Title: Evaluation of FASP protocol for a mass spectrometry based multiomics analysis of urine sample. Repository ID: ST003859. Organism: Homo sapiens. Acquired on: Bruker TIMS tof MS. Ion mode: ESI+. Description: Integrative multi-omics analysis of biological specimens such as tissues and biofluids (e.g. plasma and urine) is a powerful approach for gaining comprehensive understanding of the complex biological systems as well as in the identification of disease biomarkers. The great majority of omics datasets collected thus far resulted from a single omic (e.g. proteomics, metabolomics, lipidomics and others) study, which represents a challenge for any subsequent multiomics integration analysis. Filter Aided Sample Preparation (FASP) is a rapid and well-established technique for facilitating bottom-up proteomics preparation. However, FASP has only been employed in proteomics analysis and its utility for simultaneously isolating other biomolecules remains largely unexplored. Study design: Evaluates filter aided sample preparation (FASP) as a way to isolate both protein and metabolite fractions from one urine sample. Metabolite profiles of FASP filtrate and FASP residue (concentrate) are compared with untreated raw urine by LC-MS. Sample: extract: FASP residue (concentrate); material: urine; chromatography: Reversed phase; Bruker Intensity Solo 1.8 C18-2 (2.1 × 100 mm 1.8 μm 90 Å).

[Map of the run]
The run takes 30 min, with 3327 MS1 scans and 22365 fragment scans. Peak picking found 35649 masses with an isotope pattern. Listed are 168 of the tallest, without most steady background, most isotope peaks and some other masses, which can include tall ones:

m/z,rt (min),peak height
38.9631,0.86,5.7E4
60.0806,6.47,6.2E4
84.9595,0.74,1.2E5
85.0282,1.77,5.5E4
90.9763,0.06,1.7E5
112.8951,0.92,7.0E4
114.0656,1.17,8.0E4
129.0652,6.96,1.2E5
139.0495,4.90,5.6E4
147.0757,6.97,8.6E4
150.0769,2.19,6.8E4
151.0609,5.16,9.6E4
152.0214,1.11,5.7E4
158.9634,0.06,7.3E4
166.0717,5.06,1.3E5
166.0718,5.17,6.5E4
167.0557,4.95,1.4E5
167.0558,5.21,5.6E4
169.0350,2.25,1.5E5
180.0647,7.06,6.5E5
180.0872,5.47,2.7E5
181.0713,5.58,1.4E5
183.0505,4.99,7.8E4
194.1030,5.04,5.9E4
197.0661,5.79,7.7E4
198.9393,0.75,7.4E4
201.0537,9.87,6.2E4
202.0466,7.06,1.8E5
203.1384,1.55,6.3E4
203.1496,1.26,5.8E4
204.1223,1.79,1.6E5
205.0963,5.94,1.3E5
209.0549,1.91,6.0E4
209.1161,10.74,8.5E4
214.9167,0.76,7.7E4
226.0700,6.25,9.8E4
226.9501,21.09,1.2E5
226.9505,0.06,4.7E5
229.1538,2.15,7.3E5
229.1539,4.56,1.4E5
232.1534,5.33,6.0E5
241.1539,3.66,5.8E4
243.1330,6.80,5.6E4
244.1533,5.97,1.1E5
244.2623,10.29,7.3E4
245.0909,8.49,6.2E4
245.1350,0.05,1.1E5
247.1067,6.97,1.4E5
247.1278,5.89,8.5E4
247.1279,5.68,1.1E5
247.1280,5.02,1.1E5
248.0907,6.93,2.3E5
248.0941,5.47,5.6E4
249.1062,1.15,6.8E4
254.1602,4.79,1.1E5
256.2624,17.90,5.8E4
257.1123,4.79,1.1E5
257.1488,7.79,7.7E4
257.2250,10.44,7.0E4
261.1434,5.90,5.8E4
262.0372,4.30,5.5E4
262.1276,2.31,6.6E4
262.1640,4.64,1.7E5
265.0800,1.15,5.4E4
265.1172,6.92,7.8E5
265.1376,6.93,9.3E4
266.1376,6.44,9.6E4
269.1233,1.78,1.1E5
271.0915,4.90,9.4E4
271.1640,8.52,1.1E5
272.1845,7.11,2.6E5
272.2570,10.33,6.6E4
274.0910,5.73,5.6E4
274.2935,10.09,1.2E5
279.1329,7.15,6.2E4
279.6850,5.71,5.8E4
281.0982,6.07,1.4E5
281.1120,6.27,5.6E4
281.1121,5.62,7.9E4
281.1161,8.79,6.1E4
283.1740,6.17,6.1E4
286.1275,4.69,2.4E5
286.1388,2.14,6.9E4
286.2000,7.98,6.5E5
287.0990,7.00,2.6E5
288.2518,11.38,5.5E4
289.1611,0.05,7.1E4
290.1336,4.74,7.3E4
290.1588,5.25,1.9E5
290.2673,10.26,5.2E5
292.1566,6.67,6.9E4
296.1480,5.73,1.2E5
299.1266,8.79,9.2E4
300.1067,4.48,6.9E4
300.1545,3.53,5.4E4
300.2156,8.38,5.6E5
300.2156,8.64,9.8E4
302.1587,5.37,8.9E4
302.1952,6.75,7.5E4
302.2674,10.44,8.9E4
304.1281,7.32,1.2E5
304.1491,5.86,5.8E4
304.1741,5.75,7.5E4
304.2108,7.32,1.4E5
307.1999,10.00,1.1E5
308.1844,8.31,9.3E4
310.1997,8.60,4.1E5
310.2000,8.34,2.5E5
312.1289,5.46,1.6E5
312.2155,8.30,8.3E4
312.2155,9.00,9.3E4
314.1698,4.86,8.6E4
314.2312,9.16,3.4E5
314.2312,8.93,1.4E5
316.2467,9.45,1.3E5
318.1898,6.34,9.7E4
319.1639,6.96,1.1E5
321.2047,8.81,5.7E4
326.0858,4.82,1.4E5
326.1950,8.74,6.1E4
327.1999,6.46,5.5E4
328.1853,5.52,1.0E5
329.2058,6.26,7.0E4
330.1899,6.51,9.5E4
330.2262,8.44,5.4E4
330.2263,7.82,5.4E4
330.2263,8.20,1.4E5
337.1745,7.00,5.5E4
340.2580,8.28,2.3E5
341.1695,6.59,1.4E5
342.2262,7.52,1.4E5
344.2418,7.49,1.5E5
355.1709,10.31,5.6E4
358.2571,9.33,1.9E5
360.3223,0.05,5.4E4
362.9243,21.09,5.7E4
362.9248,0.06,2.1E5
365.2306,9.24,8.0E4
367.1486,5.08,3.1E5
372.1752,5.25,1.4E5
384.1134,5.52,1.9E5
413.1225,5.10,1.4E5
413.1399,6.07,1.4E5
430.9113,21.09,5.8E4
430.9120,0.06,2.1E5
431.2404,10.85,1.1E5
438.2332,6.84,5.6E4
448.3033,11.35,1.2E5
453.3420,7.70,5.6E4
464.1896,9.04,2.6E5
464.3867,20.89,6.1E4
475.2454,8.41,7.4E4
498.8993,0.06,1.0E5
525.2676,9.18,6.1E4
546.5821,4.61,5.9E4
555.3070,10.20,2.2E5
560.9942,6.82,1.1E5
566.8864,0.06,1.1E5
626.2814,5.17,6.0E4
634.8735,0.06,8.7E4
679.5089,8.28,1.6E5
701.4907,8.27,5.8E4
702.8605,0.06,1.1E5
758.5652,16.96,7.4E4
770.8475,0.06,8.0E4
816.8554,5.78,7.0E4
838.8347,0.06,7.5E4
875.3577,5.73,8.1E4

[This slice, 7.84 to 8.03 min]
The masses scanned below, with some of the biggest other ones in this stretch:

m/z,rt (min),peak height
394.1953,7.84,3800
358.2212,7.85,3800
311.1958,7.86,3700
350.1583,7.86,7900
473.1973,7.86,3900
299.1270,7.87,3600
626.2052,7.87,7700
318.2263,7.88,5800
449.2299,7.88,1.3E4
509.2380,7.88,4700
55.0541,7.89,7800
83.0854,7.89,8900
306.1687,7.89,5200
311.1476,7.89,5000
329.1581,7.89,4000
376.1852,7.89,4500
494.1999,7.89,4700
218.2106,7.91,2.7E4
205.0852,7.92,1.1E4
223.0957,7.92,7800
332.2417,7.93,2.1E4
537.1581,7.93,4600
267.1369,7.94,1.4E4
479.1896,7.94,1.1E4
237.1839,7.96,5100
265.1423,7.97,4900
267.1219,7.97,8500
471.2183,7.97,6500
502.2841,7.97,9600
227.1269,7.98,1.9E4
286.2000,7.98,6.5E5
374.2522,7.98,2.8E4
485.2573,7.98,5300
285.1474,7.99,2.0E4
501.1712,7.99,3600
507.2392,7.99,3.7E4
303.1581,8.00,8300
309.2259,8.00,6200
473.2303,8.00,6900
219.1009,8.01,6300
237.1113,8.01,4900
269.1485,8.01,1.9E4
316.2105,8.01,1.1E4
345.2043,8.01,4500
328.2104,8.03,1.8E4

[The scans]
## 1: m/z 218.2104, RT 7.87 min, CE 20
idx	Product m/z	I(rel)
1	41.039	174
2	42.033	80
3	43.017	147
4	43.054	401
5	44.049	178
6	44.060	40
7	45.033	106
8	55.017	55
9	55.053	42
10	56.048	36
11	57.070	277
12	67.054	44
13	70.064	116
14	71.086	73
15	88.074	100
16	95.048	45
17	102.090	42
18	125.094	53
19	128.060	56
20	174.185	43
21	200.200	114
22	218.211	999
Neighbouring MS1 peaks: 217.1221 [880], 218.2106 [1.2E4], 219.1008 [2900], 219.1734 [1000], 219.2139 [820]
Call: Composition C12H28NO2+; not identified further. Likely class: Organonitrogen compounds.
Peak assignments:
  218.211 C12H28NO2+ (precursor)
  200.200 C12H26NO+ (H2O lost)
  174.185 C10H24NO+ (C2H4O lost)
  102.090 C5H12NO+
  88.074 C4H10NO+
  71.086 C5H11+
  70.064 C4H8N+
  67.054 C5H7+
  57.070 C4H9+
  55.053 C4H7+
  55.017 C3H3O+
  45.033 C2H5O+
  44.049 C2H6N+
  43.054 C3H7+
  43.017 C2H3O+
  42.033 C2H4N+

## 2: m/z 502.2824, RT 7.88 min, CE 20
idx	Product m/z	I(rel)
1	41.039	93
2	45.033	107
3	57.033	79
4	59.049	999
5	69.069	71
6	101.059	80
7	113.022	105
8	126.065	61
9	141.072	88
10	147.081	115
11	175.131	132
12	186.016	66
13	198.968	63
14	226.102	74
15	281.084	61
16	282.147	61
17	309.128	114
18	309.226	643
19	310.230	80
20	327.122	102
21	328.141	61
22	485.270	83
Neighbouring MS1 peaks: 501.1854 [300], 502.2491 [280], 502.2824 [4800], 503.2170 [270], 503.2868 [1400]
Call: Fragments with one fitting formula: 101.059 C5H9O2+, 69.069 C5H9+, 59.049 C3H7O+, 57.033 C3H5O+, 45.033 C2H5O+, 41.039 C3H5+. No formula scored well. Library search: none.

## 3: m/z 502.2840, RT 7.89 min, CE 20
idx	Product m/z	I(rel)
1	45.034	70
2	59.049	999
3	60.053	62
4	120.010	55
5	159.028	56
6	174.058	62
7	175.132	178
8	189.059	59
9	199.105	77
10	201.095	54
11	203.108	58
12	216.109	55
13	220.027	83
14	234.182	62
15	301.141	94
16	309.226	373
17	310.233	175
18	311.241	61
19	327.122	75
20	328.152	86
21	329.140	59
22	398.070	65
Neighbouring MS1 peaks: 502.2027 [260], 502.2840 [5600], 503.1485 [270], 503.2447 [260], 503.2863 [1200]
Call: Fragments with one fitting formula: 59.049 C3H7O+. No formula scored well. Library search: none.

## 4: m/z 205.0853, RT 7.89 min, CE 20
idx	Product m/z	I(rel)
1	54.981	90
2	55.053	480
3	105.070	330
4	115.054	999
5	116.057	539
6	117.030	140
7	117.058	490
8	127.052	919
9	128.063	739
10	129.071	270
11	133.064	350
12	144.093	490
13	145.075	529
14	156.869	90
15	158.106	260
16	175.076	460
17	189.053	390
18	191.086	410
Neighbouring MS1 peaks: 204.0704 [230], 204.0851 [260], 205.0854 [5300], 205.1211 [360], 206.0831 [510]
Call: Best ion formula, uncertain: C12H13O3+. A better scan would help confirm this.

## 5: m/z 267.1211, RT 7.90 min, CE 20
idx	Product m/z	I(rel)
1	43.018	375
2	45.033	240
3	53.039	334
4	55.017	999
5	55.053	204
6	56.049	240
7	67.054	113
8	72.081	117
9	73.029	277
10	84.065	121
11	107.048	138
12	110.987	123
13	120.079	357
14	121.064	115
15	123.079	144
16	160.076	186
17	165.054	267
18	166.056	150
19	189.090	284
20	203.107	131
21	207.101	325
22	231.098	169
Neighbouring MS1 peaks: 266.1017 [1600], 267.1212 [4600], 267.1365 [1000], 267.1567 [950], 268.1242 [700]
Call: Losses from the precursor: C2H4O2 to 207.101, C6H10O4 to 121.064. Fragments with one fitting formula: 72.081 C4H10N+, 67.054 C5H7+, 56.049 C3H6N+, 55.017 C3H3O+, 45.033 C2H5O+, 43.018 C2H3O+. No formula scored well. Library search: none.

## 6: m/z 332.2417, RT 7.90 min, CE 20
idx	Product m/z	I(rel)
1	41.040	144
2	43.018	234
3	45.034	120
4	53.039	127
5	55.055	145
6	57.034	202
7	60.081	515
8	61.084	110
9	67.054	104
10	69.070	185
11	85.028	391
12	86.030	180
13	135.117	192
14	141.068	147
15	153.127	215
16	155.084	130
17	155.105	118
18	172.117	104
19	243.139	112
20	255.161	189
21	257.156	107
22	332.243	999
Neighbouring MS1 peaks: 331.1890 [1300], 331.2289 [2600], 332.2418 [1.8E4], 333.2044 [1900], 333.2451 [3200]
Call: Fragments are those of a acylcarnitine. Mass fits CAR 10:0;O, C17H33NO5, as [M+H]+.
Peak assignments:
  332.243 C17H34NO5+ (precursor)
  155.105 C9H15O2+
  155.084 C12H11+
  153.127 C10H17O+
  135.117 C10H15+
  85.028 C4H5O2+
  69.070 C5H9+
  67.054 C5H7+
  60.081 C3H10N+
  57.034 C3H5O+
  55.055 C4H7+
  53.039 C4H5+
  45.034 C2H5O+
  43.018 C2H3O+

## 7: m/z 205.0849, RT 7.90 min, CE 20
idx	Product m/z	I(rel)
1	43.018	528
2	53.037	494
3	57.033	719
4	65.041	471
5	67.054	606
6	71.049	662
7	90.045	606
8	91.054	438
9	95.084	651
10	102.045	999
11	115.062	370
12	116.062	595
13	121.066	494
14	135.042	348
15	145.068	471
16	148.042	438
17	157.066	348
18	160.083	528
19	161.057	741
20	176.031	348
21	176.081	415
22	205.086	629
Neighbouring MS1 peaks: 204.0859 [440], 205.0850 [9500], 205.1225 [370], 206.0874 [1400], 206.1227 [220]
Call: Best ion formula, uncertain: C12H13O3+.

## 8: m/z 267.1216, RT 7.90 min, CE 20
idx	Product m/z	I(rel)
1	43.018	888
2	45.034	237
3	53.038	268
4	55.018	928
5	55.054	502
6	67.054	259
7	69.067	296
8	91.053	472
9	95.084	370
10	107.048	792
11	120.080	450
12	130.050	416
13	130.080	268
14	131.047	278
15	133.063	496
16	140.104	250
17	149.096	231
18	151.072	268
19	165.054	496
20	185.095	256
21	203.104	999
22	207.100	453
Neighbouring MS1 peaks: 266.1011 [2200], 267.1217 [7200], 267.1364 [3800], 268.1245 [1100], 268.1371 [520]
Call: Losses from the precursor: C2H4O2 to 207.100. Fragments with one fitting formula: 149.096 C10H13O+, 130.050 C5H8NO3+, 120.080 C8H10N+, 67.054 C5H7+, 55.054 C4H7+, 55.018 C3H3O+, 53.038 C4H5+, 43.018 C2H3O+. No formula scored well. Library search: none.

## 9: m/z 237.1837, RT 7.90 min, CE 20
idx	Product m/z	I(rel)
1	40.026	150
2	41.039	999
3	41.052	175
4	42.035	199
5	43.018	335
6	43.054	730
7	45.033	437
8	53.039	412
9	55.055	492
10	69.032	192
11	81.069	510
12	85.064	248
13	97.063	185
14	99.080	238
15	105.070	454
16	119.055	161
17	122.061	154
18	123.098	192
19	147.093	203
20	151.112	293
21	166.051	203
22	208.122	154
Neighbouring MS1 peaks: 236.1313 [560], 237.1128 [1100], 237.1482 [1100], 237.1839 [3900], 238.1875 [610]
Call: Fragments with one fitting formula: 85.064 C5H9O+, 81.069 C6H9+, 53.039 C4H5+, 45.033 C2H5O+, 43.054 C3H7+, 43.018 C2H3O+, 41.039 C3H5+. No formula scored well. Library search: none.

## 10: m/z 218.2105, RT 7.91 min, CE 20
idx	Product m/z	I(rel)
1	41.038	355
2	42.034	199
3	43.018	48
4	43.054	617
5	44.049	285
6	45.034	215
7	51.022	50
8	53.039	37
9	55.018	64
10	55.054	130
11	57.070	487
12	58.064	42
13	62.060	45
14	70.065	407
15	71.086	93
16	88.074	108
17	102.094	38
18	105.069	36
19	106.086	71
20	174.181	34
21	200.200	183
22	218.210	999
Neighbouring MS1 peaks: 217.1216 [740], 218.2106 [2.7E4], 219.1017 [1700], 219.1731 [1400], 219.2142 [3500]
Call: Composition C12H28NO2+; not identified further. Likely class: Organonitrogen compounds.
Peak assignments:
  218.210 C12H28NO2+ (precursor)
  200.200 C12H26NO+ (H2O lost)
  106.086 C4H12NO2+
  71.086 C5H11+
  70.065 C4H8N+
  62.060 C2H8NO+
  58.064 C3H8N+
  57.070 C4H9+
  55.054 C4H7+
  55.018 C3H3O+
  53.039 C4H5+
  51.022 C4H3+
  45.034 C2H5O+
  44.049 C2H6N+
  43.054 C3H7+
  43.018 C2H3O+
  42.034 C2H4N+
  41.038 C3H5+

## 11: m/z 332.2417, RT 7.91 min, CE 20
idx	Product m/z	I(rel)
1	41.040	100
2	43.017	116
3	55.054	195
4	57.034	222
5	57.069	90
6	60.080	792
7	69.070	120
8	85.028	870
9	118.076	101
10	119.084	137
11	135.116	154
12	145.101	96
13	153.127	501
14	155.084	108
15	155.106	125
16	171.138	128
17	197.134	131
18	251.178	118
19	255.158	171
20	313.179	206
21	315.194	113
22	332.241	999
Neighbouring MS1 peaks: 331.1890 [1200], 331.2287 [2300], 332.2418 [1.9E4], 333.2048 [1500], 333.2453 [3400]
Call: acylcarnitine; CAR 10:0;O; C17H33NO5; [M+H]+.
Peak assignments:
  332.241 C17H34NO5+ (precursor)
  255.158 C14H23O4+
  171.138 C10H19O2+
  155.106 C9H15O2+
  155.084 C12H11+
  153.127 C10H17O+
  145.101 C11H13+
  135.116 C10H15+
  119.084 C9H11+
  85.028 C4H5O2+
  69.070 C5H9+
  60.080 C3H10N+
  57.069 C4H9+
  57.034 C3H5O+
  55.054 C4H7+
  43.017 C2H3O+

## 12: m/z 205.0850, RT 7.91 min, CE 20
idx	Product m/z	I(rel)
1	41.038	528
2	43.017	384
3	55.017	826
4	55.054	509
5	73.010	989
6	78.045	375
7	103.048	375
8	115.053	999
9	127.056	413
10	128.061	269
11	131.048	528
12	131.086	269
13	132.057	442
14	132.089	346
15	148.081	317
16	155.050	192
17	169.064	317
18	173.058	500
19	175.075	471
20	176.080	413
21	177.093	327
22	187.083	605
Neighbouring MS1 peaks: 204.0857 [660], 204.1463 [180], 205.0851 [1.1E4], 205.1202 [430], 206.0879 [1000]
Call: Best ion formula, uncertain: C12H13O3+.
Peak assignments:
  175.075 C11H11O2+ (CH2O lost)
  173.058 C11H9O2+ (CH4O lost)
  169.064 C12H9O+ (2 H2O lost)
  132.057 C9H8O+•
  131.086 C10H11+ (C2H2O3 lost)
  131.048 C9H7O+ (C3H6O2 lost)
  128.061 C10H8+•
  115.053 C9H7+ (C3H6O3 lost)
  78.045 C6H6+•
  55.054 C4H7+
  55.017 C3H3O+
  43.017 C2H3O+
  41.038 C3H5+

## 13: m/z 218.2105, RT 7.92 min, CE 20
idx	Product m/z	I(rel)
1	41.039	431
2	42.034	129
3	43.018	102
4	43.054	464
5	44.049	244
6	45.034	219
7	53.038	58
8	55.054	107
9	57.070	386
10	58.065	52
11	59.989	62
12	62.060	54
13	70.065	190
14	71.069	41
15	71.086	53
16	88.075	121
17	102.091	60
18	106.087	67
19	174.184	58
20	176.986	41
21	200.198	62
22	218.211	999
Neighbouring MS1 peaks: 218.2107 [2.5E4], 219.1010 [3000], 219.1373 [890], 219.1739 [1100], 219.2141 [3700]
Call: Ion C12H28NO2+, likely [M+H]+ of C12H27NO2; structure open.
Peak assignments:
  218.211 C12H28NO2+ (precursor)
  174.184 C10H24NO+ (C2H4O lost)
  102.091 C5H12NO+
  88.075 C4H10NO+
  71.086 C5H11+
  70.065 C4H8N+
  62.060 C2H8NO+
  58.065 C3H8N+
  57.070 C4H9+
  55.054 C4H7+
  53.038 C4H5+
  45.034 C2H5O+
  44.049 C2H6N+
  43.054 C3H7+
  43.018 C2H3O+
  42.034 C2H4N+
  41.039 C3H5+

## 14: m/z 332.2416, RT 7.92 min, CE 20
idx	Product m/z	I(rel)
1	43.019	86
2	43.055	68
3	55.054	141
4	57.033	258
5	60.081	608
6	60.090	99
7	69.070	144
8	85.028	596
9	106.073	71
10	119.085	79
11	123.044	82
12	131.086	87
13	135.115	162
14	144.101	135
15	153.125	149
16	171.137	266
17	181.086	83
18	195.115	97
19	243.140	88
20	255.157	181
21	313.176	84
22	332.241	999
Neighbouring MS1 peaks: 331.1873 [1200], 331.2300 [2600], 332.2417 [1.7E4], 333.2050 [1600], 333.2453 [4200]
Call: Lipid: CAR 10:0;O (C17H33NO5, [M+H]+).
Peak assignments:
  332.241 C17H34NO5+ (precursor)
  181.086 C10H13O3+
  171.137 C10H19O2+
  144.101 C7H14NO2+
  135.115 C10H15+
  123.044 C7H7O2+
  119.085 C9H11+
  85.028 C4H5O2+
  69.070 C5H9+
  60.081 C3H10N+
  57.033 C3H5O+
  55.054 C4H7+
  43.055 C3H7+
  43.019 C2H3O+

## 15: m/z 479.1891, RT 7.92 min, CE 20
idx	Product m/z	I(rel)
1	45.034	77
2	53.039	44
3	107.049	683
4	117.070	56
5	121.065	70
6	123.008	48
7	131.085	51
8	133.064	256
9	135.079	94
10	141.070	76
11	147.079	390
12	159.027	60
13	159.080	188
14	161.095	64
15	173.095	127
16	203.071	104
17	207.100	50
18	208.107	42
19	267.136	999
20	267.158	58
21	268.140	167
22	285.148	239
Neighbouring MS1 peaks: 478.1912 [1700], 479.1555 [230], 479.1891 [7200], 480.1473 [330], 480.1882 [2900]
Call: Ion C24H31O10+, likely [M+H]+ of C24H30O10; structure open. Likely class: Lignan glycosides.
Chance of each structure for C24H30O10 [M+H]+:
  Enterodiol glucuronide, O=C(O)C1OC(Oc2cccc(CC(CO)C(CO)Cc3cccc(O)c3)c2)C(O)C(O)C1O (0.11)
  other (0.89)
Peak assignments:
  285.148 C18H21O3+
  267.158 C15H23O4+
  267.136 C18H19O2+
  207.100 C12H15O3+
  173.095 C12H13O+
  161.095 C11H13O+
  159.080 C11H11O+
  147.079 C10H11O+
  141.070 C11H9+
  135.079 C9H11O+
  133.064 C9H9O+
  131.085 C10H11+
  121.065 C8H9O+
  117.070 C9H9+
  107.049 C7H7O+
  53.039 C4H5+
  45.034 C2H5O+

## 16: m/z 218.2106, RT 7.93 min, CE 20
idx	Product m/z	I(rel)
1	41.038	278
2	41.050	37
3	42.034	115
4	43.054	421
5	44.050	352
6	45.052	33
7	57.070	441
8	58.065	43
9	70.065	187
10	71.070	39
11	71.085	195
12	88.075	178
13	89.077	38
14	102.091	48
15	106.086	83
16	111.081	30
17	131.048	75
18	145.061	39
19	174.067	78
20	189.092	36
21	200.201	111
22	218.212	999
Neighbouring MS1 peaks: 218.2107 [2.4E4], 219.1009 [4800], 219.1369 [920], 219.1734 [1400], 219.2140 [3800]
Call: Ion C12H28NO2+, likely [M+H]+ of C12H27NO2; structure open. Likely class: Organonitrogen compounds.
Peak assignments:
  218.212 C12H28NO2+ (precursor)
  200.201 C12H26NO+ (H2O lost)
  106.086 C4H12NO2+
  102.091 C5H12NO+
  88.075 C4H10NO+
  71.085 C5H11+
  70.065 C4H8N+
  58.065 C3H8N+
  57.070 C4H9+
  44.050 C2H6N+
  43.054 C3H7+
  42.034 C2H4N+
  41.038 C3H5+

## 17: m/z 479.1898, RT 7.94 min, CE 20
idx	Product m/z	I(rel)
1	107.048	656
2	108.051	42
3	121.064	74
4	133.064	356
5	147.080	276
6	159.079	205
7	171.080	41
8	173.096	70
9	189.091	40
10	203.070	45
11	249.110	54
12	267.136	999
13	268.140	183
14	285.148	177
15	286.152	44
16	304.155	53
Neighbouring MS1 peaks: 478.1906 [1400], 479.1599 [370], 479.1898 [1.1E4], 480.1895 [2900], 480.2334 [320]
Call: Ion C24H31O10+, likely [M+H]+ of C24H30O10; structure open. Likely class: Lignan glycosides.
Chance of each structure for C24H30O10 [M+H]+:
  Enterodiol glucuronide, O=C(O)C1OC(Oc2cccc(CC(CO)C(CO)Cc3cccc(O)c3)c2)C(O)C(O)C1O (0.11)
  other (0.89)
Peak assignments:
  285.148 C18H21O3+
  267.136 C18H19O2+
  203.070 C12H11O3+
  173.096 C12H13O+
  171.080 C12H11O+
  159.079 C11H11O+
  147.080 C10H11O+
  133.064 C9H9O+
  121.064 C8H9O+
  107.048 C7H7O+

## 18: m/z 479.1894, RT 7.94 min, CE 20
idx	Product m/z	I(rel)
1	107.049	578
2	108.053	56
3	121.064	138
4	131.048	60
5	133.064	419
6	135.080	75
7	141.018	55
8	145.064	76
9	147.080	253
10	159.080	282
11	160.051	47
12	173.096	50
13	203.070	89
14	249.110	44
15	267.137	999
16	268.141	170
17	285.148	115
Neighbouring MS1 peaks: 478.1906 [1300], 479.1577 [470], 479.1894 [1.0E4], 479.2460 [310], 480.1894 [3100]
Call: Ion C24H31O10+, likely [M+H]+ of C24H30O10; structure open. Likely class: Lignan glycosides.
Chance of each structure for C24H30O10 [M+H]+:
  Enterodiol glucuronide, O=C(O)C1OC(Oc2cccc(CC(CO)C(CO)Cc3cccc(O)c3)c2)C(O)C(O)C1O (0.11)
  other (0.89)
Peak assignments:
  285.148 C18H21O3+
  267.137 C18H19O2+
  203.070 C12H11O3+
  173.096 C12H13O+
  159.080 C11H11O+
  147.080 C10H11O+
  145.064 C10H9O+
  141.018 C6H5O4+
  135.080 C9H11O+
  133.064 C9H9O+
  131.048 C9H7O+
  121.064 C8H9O+
  107.049 C7H7O+

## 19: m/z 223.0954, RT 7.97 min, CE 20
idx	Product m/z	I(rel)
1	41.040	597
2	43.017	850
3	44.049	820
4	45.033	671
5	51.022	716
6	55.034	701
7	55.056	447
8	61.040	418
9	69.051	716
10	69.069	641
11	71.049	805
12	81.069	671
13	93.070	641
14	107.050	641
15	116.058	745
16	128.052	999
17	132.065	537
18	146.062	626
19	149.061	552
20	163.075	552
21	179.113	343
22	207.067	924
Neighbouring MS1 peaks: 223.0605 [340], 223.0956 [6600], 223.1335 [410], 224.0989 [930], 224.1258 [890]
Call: Best ion formula, uncertain: C12H15O4+.

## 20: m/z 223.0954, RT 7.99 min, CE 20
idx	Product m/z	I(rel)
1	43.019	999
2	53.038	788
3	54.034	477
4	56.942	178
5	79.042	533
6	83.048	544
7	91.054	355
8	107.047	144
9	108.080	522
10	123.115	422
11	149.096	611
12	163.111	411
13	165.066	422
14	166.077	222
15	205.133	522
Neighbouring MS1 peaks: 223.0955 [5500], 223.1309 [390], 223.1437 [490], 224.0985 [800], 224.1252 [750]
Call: Composition C12H15O4+; not identified further. A better scan would help confirm this. Much of the strong signal is not assigned to this ion.

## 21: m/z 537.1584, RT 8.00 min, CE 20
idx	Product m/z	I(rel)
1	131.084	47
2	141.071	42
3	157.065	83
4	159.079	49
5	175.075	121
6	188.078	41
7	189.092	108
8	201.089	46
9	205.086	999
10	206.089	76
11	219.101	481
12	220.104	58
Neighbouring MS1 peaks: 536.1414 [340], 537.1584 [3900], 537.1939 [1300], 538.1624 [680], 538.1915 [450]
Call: Best ion formula, uncertain: C25H29O13+.
Peak assignments:
  219.101 C13H15O3+
  205.086 C12H13O3+
  175.075 C11H11O2+
  159.079 C11H11O+
  157.065 C11H9O+
  131.084 C10H11+

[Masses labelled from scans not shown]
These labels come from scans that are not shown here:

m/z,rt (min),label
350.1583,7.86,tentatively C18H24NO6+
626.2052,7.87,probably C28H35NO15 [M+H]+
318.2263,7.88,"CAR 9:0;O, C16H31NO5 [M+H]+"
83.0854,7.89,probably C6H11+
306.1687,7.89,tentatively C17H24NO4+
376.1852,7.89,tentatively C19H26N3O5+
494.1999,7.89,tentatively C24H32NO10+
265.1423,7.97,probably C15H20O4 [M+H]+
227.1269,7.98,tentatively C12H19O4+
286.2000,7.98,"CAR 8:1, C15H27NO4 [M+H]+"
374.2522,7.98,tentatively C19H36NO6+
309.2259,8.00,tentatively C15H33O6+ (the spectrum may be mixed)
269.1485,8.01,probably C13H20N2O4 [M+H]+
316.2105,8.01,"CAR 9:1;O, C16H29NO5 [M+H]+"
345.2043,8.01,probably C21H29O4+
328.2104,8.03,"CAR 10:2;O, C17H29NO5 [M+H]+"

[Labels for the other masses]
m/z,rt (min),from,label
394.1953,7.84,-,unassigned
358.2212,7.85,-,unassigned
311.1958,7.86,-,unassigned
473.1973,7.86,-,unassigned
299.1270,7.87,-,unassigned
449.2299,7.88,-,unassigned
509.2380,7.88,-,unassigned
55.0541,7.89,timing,probably an in-source fragment of the molecule that gives 218.2106 (C12H27NO2)
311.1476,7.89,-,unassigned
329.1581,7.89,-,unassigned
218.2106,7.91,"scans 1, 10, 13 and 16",probably C12H27NO2 [M+H]+
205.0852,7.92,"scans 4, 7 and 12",tentatively C12H13O3+
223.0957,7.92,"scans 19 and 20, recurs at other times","tentatively C12H15O4+ (perhaps background, or a peak's tail)"
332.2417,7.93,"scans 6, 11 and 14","CAR 10:0;O, C17H33NO5 [M+H]+"
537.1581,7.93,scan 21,tentatively C25H29O13+
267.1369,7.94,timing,probably an in-source fragment of the molecule that gives 479.1896 (C24H30O10)
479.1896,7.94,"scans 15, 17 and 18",probably C24H30O10 [M+H]+
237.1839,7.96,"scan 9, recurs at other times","unassigned (perhaps background, or a peak's tail)"
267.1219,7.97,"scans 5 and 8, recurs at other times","unassigned (perhaps background, or a peak's tail)"
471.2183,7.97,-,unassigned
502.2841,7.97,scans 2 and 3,unassigned
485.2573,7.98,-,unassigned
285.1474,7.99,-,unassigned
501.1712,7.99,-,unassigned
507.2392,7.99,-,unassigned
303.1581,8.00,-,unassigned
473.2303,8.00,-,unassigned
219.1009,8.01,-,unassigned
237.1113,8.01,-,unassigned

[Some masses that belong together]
- At 7.91 min, 2 masses probably come from one molecule, C12H27NO2: 218.2106 [M+H]+ and 55.0541 fragment.
- At 7.94 min, 2 masses probably come from one molecule, C24H30O10: 479.1896 [M+H]+ and 267.1369 fragment.